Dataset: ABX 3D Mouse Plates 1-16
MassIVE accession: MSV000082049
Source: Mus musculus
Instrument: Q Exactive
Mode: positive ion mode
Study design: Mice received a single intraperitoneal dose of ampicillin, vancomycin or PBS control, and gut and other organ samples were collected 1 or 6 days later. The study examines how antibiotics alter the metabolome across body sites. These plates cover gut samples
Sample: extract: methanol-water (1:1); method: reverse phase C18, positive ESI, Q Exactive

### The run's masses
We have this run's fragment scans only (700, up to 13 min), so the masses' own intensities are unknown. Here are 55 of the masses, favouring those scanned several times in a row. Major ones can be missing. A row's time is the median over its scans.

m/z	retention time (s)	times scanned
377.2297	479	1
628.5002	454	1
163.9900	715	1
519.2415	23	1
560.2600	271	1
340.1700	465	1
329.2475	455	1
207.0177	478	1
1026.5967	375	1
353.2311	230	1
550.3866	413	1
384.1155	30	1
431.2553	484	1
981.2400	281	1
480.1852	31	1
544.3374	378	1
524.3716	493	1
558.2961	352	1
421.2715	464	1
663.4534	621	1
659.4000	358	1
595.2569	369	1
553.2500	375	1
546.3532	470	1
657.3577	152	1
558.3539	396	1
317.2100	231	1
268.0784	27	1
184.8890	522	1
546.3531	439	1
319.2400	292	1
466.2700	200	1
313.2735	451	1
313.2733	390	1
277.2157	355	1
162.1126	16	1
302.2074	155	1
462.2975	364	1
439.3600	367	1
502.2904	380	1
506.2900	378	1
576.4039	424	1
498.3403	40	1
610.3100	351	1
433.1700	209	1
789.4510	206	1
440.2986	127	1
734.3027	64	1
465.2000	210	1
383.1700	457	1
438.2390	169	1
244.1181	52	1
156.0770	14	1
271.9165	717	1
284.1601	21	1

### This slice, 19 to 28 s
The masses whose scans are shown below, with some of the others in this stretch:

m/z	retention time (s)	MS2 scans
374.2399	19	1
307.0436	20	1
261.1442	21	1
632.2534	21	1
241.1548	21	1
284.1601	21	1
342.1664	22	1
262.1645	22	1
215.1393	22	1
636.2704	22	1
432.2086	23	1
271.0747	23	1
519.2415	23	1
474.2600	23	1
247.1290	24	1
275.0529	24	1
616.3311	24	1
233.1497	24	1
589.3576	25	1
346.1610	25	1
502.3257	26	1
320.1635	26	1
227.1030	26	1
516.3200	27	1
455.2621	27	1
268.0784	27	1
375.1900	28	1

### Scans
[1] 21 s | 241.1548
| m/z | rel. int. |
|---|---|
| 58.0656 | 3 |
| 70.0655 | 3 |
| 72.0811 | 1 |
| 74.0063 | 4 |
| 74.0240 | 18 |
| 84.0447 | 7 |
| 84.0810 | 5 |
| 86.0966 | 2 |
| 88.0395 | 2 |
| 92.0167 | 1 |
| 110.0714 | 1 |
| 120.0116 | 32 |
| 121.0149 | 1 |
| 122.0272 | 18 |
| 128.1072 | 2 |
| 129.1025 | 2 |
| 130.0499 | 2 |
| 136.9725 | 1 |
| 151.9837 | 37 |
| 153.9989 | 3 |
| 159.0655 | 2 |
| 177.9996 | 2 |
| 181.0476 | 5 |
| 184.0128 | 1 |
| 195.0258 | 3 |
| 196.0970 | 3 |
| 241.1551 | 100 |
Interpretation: Ion formula C12H21N2O3+; adduct and structure open. This scan alone may not settle the call.

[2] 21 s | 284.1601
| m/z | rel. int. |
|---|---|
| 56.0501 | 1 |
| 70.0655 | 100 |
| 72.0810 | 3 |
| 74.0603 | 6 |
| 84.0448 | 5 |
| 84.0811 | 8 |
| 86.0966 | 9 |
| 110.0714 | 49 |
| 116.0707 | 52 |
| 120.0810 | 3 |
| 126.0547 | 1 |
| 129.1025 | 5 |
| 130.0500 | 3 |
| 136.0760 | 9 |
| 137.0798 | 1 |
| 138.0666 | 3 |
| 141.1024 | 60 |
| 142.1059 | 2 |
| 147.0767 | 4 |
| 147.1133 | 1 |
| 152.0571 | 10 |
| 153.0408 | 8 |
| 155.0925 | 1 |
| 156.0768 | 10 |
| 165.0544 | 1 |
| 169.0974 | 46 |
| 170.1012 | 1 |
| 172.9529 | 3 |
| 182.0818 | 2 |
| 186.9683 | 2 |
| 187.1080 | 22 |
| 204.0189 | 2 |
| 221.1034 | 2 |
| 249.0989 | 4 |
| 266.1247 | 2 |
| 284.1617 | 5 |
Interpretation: [M+H]+ of C13H21N3O4; a weak lead is Pro-Ala-Pro, CC(NC(=O)C1CCCN1)C(=O)N1CCCC1C(=O)O or something close to it. Class: Polypeptides.
Peaks:
  m/z 70.0655 C4H8N+
  m/z 74.0603 C3H8NO+
  m/z 84.0448 C4H6NO+
  m/z 84.0811 C5H10N+
  m/z 86.0966 C5H12N+
  m/z 110.0714 C5H8N3+
  m/z 116.0707 C5H10NO2+
  m/z 129.1025 C6H13N2O+
  m/z 136.0760 C8H10NO+
  m/z 141.1024 C7H13N2O+
  m/z 156.0768 C6H10N3O2+
  m/z 169.0974 C8H13N2O2+
  m/z 187.1080 C8H15N2O3+ (loss of C5H7NO)
  m/z 284.1617 precursor

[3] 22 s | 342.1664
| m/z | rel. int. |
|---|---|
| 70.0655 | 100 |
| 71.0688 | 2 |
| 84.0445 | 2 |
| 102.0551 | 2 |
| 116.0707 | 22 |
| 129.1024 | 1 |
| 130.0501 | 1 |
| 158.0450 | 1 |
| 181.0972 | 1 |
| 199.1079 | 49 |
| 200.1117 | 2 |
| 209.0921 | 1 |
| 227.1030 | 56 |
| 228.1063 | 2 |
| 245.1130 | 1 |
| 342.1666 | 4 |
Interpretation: [M+H]+ of C15H23N3O6; probably Pro-Glu-Pro, O=C(O)CCC(NC(=O)C1CCCN1)C(=O)N1CCCC1C(=O)O or a near isomer. Class: Polypeptides.
Peaks:
  m/z 70.0655 C4H8N+
  m/z 116.0707 C5H10NO2+
  m/z 199.1079 C9H15N2O3+
  m/z 227.1030 C10H15N2O4+
  m/z 342.1666 precursor

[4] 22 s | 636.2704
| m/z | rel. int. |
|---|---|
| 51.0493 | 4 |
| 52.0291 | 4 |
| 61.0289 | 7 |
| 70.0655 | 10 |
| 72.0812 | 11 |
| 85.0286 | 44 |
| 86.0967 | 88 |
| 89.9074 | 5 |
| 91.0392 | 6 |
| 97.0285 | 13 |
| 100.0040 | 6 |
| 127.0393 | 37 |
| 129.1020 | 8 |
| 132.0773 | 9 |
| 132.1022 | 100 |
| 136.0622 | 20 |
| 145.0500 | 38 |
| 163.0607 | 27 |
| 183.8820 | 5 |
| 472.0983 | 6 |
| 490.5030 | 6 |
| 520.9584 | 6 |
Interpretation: Small ions: 163.0607 C6H11O5+, 145.0500 C6H9O4+, 136.0622 C5H6N5+, 132.1022 C6H14NO2+, 129.1020 C6H13N2O+, 127.0393 C6H7O3+, 97.0285 C5H5O2+, 91.0392 C3H7O3+, 86.0967 C5H12N+, 85.0286 C4H5O2+, 72.0812 C4H10N+, 70.0655 C4H8N+, 61.0289 C2H5O2+. Often a marker: 163.0607 (hexose oxonium), 136.0622 (protonated adenine), 86.0967 (leucine or isoleucine immonium); isomers are possible. Candidate ion formulas, none certain: C37H38N3O7+ 0.14; C29H42N5O9S+ 0.08.

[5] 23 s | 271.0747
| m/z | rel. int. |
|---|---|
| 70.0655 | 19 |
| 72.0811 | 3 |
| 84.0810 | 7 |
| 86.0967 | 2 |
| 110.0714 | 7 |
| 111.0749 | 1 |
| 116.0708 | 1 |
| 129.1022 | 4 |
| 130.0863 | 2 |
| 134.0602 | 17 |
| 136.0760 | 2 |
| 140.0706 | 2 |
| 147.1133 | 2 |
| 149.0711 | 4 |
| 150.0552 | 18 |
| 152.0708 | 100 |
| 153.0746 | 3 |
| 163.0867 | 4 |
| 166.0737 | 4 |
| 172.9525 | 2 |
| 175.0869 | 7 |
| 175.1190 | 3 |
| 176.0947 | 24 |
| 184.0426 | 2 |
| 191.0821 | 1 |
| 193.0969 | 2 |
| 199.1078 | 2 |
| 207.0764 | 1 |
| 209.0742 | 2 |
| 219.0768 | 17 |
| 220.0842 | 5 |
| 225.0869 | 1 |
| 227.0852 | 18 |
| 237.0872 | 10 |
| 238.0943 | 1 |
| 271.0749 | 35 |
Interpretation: [M+H]+ of C11H14N2O4S; best candidate, uncertain: Cc1ncc(CO)c(C2NC(C(=O)O)CS2)c1O.
Peaks:
  m/z 70.0655 C4H8N+
  m/z 84.0810 C5H10N+
  m/z 134.0602 C8H8NO+
  m/z 149.0711 C8H9N2O+
  m/z 150.0552 C8H8NO2+
  m/z 152.0708 C8H10NO2+
  m/z 175.0869 C10H11N2O+ (loss of CH4O3S)
  m/z 176.0947 C10H12N2O+•
  m/z 219.0768 C11H11N2O3+
  m/z 227.0852 C10H15N2O2S+ (loss of CO2)
  m/z 237.0872 C11H13N2O4+ (loss of H2S)
  m/z 271.0749 precursor
Possible structures for C11H14N2O4S [M+H]+ (probability):
  Cc1ncc(CO)c(C2NC(C(=O)O)CS2)c1O, p=0.54
  Cc1ncc(CO)c(C=NC(CS)C(=O)O)c1O (in silico), p=0.07
  none of these, p=0.39

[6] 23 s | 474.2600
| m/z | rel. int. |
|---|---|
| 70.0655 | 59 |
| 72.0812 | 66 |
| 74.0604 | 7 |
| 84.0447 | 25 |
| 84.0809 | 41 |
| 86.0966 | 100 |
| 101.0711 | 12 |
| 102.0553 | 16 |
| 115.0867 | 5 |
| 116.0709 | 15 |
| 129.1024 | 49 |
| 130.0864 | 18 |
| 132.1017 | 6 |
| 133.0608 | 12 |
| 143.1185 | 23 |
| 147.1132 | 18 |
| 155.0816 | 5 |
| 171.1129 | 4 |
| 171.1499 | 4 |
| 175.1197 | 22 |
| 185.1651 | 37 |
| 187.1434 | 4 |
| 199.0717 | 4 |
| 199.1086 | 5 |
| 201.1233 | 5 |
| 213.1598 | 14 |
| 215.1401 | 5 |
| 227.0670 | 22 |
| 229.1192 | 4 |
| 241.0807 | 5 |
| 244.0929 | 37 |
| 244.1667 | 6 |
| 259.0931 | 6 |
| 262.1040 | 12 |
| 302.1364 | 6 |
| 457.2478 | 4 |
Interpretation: Likely formula C25H35N3O6 ([M+H]+, ion C25H36N3O6+). This scan alone may not settle the call.
Peaks:
  m/z 70.0655 C4H8N+
  m/z 72.0812 C4H10N+
  m/z 74.0604 C3H8NO+
  m/z 84.0447 C4H6NO+
  m/z 84.0809 C5H10N+
  m/z 86.0966 C5H12N+
  m/z 101.0711 C4H9N2O+
  m/z 102.0553 C4H8NO2+
  m/z 115.0867 C5H11N2O+
  m/z 116.0709 C5H10NO2+
  m/z 129.1024 C6H13N2O+
  m/z 130.0864 C6H12NO2+
  m/z 132.1017 C6H14NO2+
  m/z 133.0608 C4H9N2O3+
  m/z 143.1185 C7H15N2O+
  m/z 147.1132 C6H15N2O2+
  m/z 155.0816 C7H11N2O2+
  m/z 171.1129 C8H15N2O2+
  m/z 171.1499 C9H19N2O+
  m/z 185.1651 C10H21N2O+
  m/z 199.0717 C8H11N2O4+
  m/z 199.1086 C9H15N2O3+
  m/z 201.1233 C9H17N2O3+
  m/z 213.1598 C11H21N2O2+
  m/z 215.1401 C10H19N2O3+
  m/z 227.0670 C9H11N2O5+
  m/z 229.1192 C10H17N2O4+
  m/z 244.0929 C9H14N3O5+
  m/z 244.1667 C11H22N3O3+
  m/z 259.0931 C10H15N2O6+
  m/z 262.1040 C9H16N3O6+
Possible structures for C25H35N3O6 [M+H]+ (probability):
  CC(C)N(CC(O)COc1ccc(CC(N)=O)cc1)CC(O)COc1ccc(CC(N)=O)cc1, p=0.28
  none of these, p=0.72

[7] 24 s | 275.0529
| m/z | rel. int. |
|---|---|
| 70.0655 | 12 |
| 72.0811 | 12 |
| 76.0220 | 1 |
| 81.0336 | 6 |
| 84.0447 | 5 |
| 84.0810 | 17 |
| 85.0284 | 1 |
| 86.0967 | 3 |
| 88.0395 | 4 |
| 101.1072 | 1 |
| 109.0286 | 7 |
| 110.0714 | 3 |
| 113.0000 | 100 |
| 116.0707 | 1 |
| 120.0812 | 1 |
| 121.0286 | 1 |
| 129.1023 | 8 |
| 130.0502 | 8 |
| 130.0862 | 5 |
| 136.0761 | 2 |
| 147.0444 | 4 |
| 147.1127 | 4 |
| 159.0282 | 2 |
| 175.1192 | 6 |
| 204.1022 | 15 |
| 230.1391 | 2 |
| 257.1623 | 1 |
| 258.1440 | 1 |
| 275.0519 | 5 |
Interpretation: Mass differences fit C6H10O5 to 113.0000. Small ions: 130.0862 C6H12NO2+, 130.0502 C5H8NO3+, 109.0286 C6H5O2+, 84.0810 C5H10N+, 84.0447 C4H6NO+, 81.0336 C5H5O+, 72.0811 C4H10N+, 70.0655 C4H8N+. Often a marker: 84.0810 (lysine or pipecolate immonium); isomers are possible.

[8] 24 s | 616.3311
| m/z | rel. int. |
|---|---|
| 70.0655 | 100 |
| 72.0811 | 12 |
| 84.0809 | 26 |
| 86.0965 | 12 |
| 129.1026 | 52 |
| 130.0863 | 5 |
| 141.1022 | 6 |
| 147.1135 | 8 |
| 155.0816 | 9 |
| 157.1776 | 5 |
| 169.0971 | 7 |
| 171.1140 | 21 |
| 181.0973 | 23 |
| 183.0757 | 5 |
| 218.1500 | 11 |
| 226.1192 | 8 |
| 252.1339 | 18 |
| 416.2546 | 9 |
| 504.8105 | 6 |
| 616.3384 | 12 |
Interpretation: Likely formula C26H45N7O10 ([M+H]+, ion C26H46N7O10+). Class: Polypeptides. This scan alone may not settle the call.
Peaks:
  m/z 70.0655 C4H8N+
  m/z 72.0811 C4H10N+
  m/z 84.0809 C5H10N+
  m/z 86.0965 C5H12N+
  m/z 129.1026 C6H13N2O+
  m/z 130.0863 C6H12NO2+
  m/z 141.1022 C7H13N2O+
  m/z 147.1135 C6H15N2O2+
  m/z 155.0816 C7H11N2O2+
  m/z 169.0971 C8H13N2O2+
  m/z 181.0973 C9H13N2O2+
  m/z 218.1500 C9H20N3O3+
  m/z 226.1192 C10H16N3O3+
  m/z 252.1339 C12H18N3O3+
  m/z 416.2546 C23H34N3O4+
Possible structures for C26H45N7O10 [M+H]+ (probability):
  CC(=O)NC(CO)C(=O)NCC(=O)NC(CO)C(=O)N1CCCC1C(=O)NC(C(=O)NC(CCCCN)C(=O)O)C(C)C (in silico), p=0.16
  none of these, p=0.84

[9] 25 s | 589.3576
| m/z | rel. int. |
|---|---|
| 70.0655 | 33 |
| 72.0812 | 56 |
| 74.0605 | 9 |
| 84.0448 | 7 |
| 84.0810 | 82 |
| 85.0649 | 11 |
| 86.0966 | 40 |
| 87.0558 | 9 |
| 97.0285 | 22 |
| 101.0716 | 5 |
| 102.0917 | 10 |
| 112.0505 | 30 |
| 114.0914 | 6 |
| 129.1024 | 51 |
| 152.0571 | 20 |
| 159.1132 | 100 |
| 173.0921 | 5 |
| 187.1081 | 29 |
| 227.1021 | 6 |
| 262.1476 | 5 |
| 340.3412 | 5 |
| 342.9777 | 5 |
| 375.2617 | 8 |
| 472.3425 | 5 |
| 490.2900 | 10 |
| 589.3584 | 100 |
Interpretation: Tentative composition C26H49N6O9+. This ion alone may not settle the call.
Peaks:
  m/z 70.0655 C4H8N+
  m/z 72.0812 C4H10N+
  m/z 74.0605 C3H8NO+
  m/z 84.0448 C4H6NO+
  m/z 84.0810 C5H10N+
  m/z 85.0649 C5H9O+
  m/z 86.0966 C5H12N+
  m/z 87.0558 C3H7N2O+
  m/z 97.0285 C5H5O2+
  m/z 101.0716 C4H9N2O+
  m/z 102.0917 C5H12NO+
  m/z 112.0505 C4H6N3O+
  m/z 114.0914 C6H12NO+
  m/z 129.1024 C6H13N2O+
  m/z 152.0571 C5H6N5O+
  m/z 159.1132 C7H15N2O2+
  m/z 173.0921 C7H13N2O3+
  m/z 187.1081 C8H15N2O3+
  m/z 227.1021 C10H15N2O4+
  m/z 589.3584 precursor

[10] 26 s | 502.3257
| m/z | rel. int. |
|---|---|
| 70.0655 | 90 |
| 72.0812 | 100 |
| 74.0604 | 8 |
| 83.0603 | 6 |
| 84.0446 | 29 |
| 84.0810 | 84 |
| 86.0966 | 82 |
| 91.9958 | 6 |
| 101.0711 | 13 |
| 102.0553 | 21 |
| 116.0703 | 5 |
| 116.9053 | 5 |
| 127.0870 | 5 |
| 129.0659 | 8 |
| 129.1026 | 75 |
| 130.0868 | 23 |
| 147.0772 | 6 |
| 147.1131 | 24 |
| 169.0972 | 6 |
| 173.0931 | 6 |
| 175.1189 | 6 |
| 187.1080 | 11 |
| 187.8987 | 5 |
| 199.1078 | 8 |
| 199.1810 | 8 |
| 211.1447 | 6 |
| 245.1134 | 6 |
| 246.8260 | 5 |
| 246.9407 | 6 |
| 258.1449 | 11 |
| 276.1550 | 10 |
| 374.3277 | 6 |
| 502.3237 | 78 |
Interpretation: Likely formula C23H43N5O7 ([M+H]+, ion C23H44N5O7+). Class: Polypeptides.
Peaks:
  m/z 70.0655 C4H8N+
  m/z 72.0812 C4H10N+
  m/z 74.0604 C3H8NO+
  m/z 83.0603 C4H7N2+
  m/z 84.0446 C4H6NO+
  m/z 84.0810 C5H10N+
  m/z 86.0966 C5H12N+
  m/z 101.0711 C4H9N2O+
  m/z 102.0553 C4H8NO2+
  m/z 116.0703 C5H10NO2+
  m/z 127.0870 C6H11N2O+
  m/z 129.0659 C5H9N2O2+
  m/z 129.1026 C6H13N2O+
  m/z 130.0868 C6H12NO2+
  m/z 147.0772 C5H11N2O3+
  m/z 147.1131 C6H15N2O2+
  m/z 169.0972 C8H13N2O2+
  m/z 173.0931 C7H13N2O3+
  m/z 175.1189 C6H15N4O2+
  m/z 187.1080 C8H15N2O3+
  m/z 199.1078 C9H15N2O3+
  m/z 199.1810 C11H23N2O+
  m/z 211.1447 C11H19N2O2+
  m/z 245.1134 C10H17N2O5+
  m/z 258.1449 C11H20N3O4+
  m/z 276.1550 C11H22N3O5+
  m/z 502.3237 precursor

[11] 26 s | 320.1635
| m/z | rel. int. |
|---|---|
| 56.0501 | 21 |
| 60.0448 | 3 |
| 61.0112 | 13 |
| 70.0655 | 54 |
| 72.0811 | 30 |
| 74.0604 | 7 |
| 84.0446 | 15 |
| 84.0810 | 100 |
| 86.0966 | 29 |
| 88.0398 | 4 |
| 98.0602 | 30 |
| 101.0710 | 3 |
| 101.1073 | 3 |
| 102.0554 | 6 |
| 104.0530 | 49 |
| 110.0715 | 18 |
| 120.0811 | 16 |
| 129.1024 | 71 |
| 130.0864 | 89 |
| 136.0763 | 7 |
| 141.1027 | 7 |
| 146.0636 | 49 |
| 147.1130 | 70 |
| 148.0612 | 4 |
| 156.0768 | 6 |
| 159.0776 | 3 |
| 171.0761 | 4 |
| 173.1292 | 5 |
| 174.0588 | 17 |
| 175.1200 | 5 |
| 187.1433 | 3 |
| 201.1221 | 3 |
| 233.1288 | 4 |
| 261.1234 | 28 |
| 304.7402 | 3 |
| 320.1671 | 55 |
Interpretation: Small ions: 156.0768 C6H10N3O2+, 147.1130 C6H15N2O2+, 141.1027 C7H13N2O+, 136.0763 C8H10NO+, 130.0864 C6H12NO2+, 129.1024 C6H13N2O+, 120.0811 C8H10N+, 110.0715 C5H8N3+, 102.0554 C4H8NO2+, 98.0602 C5H8NO+, 86.0966 C5H12N+, 84.0810 C5H10N+, 84.0446 C4H6NO+, 74.0604 C3H8NO+, 72.0811 C4H10N+, 70.0655 C4H8N+. Often a marker: 120.0811 (phenylalanine immonium), 110.0715 (histidine immonium), 86.0966 (leucine or isoleucine immonium); isomers are possible. Candidate ion formulas, none certain: C13H26N3O4S+ 0.38.

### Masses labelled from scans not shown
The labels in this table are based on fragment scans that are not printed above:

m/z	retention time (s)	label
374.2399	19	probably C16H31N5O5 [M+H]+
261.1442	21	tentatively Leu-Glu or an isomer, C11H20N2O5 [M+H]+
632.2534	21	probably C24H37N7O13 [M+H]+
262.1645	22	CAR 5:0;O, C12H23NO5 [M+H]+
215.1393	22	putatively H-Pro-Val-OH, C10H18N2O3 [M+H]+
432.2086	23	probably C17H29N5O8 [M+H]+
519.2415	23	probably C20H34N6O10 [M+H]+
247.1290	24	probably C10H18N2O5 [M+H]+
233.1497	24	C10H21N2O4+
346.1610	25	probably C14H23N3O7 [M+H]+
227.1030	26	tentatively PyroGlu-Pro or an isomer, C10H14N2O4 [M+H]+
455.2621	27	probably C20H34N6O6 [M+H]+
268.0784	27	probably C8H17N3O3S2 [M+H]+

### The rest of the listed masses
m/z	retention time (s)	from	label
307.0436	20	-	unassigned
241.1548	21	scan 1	probably C12H21N2O3+
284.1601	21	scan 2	tentatively Pro-Ala-Pro or an isomer, C13H21N3O4 [M+H]+
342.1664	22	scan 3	likely Pro-Glu-Pro or an isomer, C15H23N3O6 [M+H]+
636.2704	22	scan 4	unassigned
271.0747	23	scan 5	tentatively Cc1ncc(CO)c(C2NC(C(=O)O)CS2)c1O, C11H14N2O4S [M+H]+
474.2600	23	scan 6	probably C25H35N3O6 [M+H]+
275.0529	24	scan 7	unassigned
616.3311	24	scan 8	probably C26H45N7O10 [M+H]+
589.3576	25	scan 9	tentatively C26H49N6O9+
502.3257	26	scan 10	probably C23H43N5O7 [M+H]+
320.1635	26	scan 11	unassigned
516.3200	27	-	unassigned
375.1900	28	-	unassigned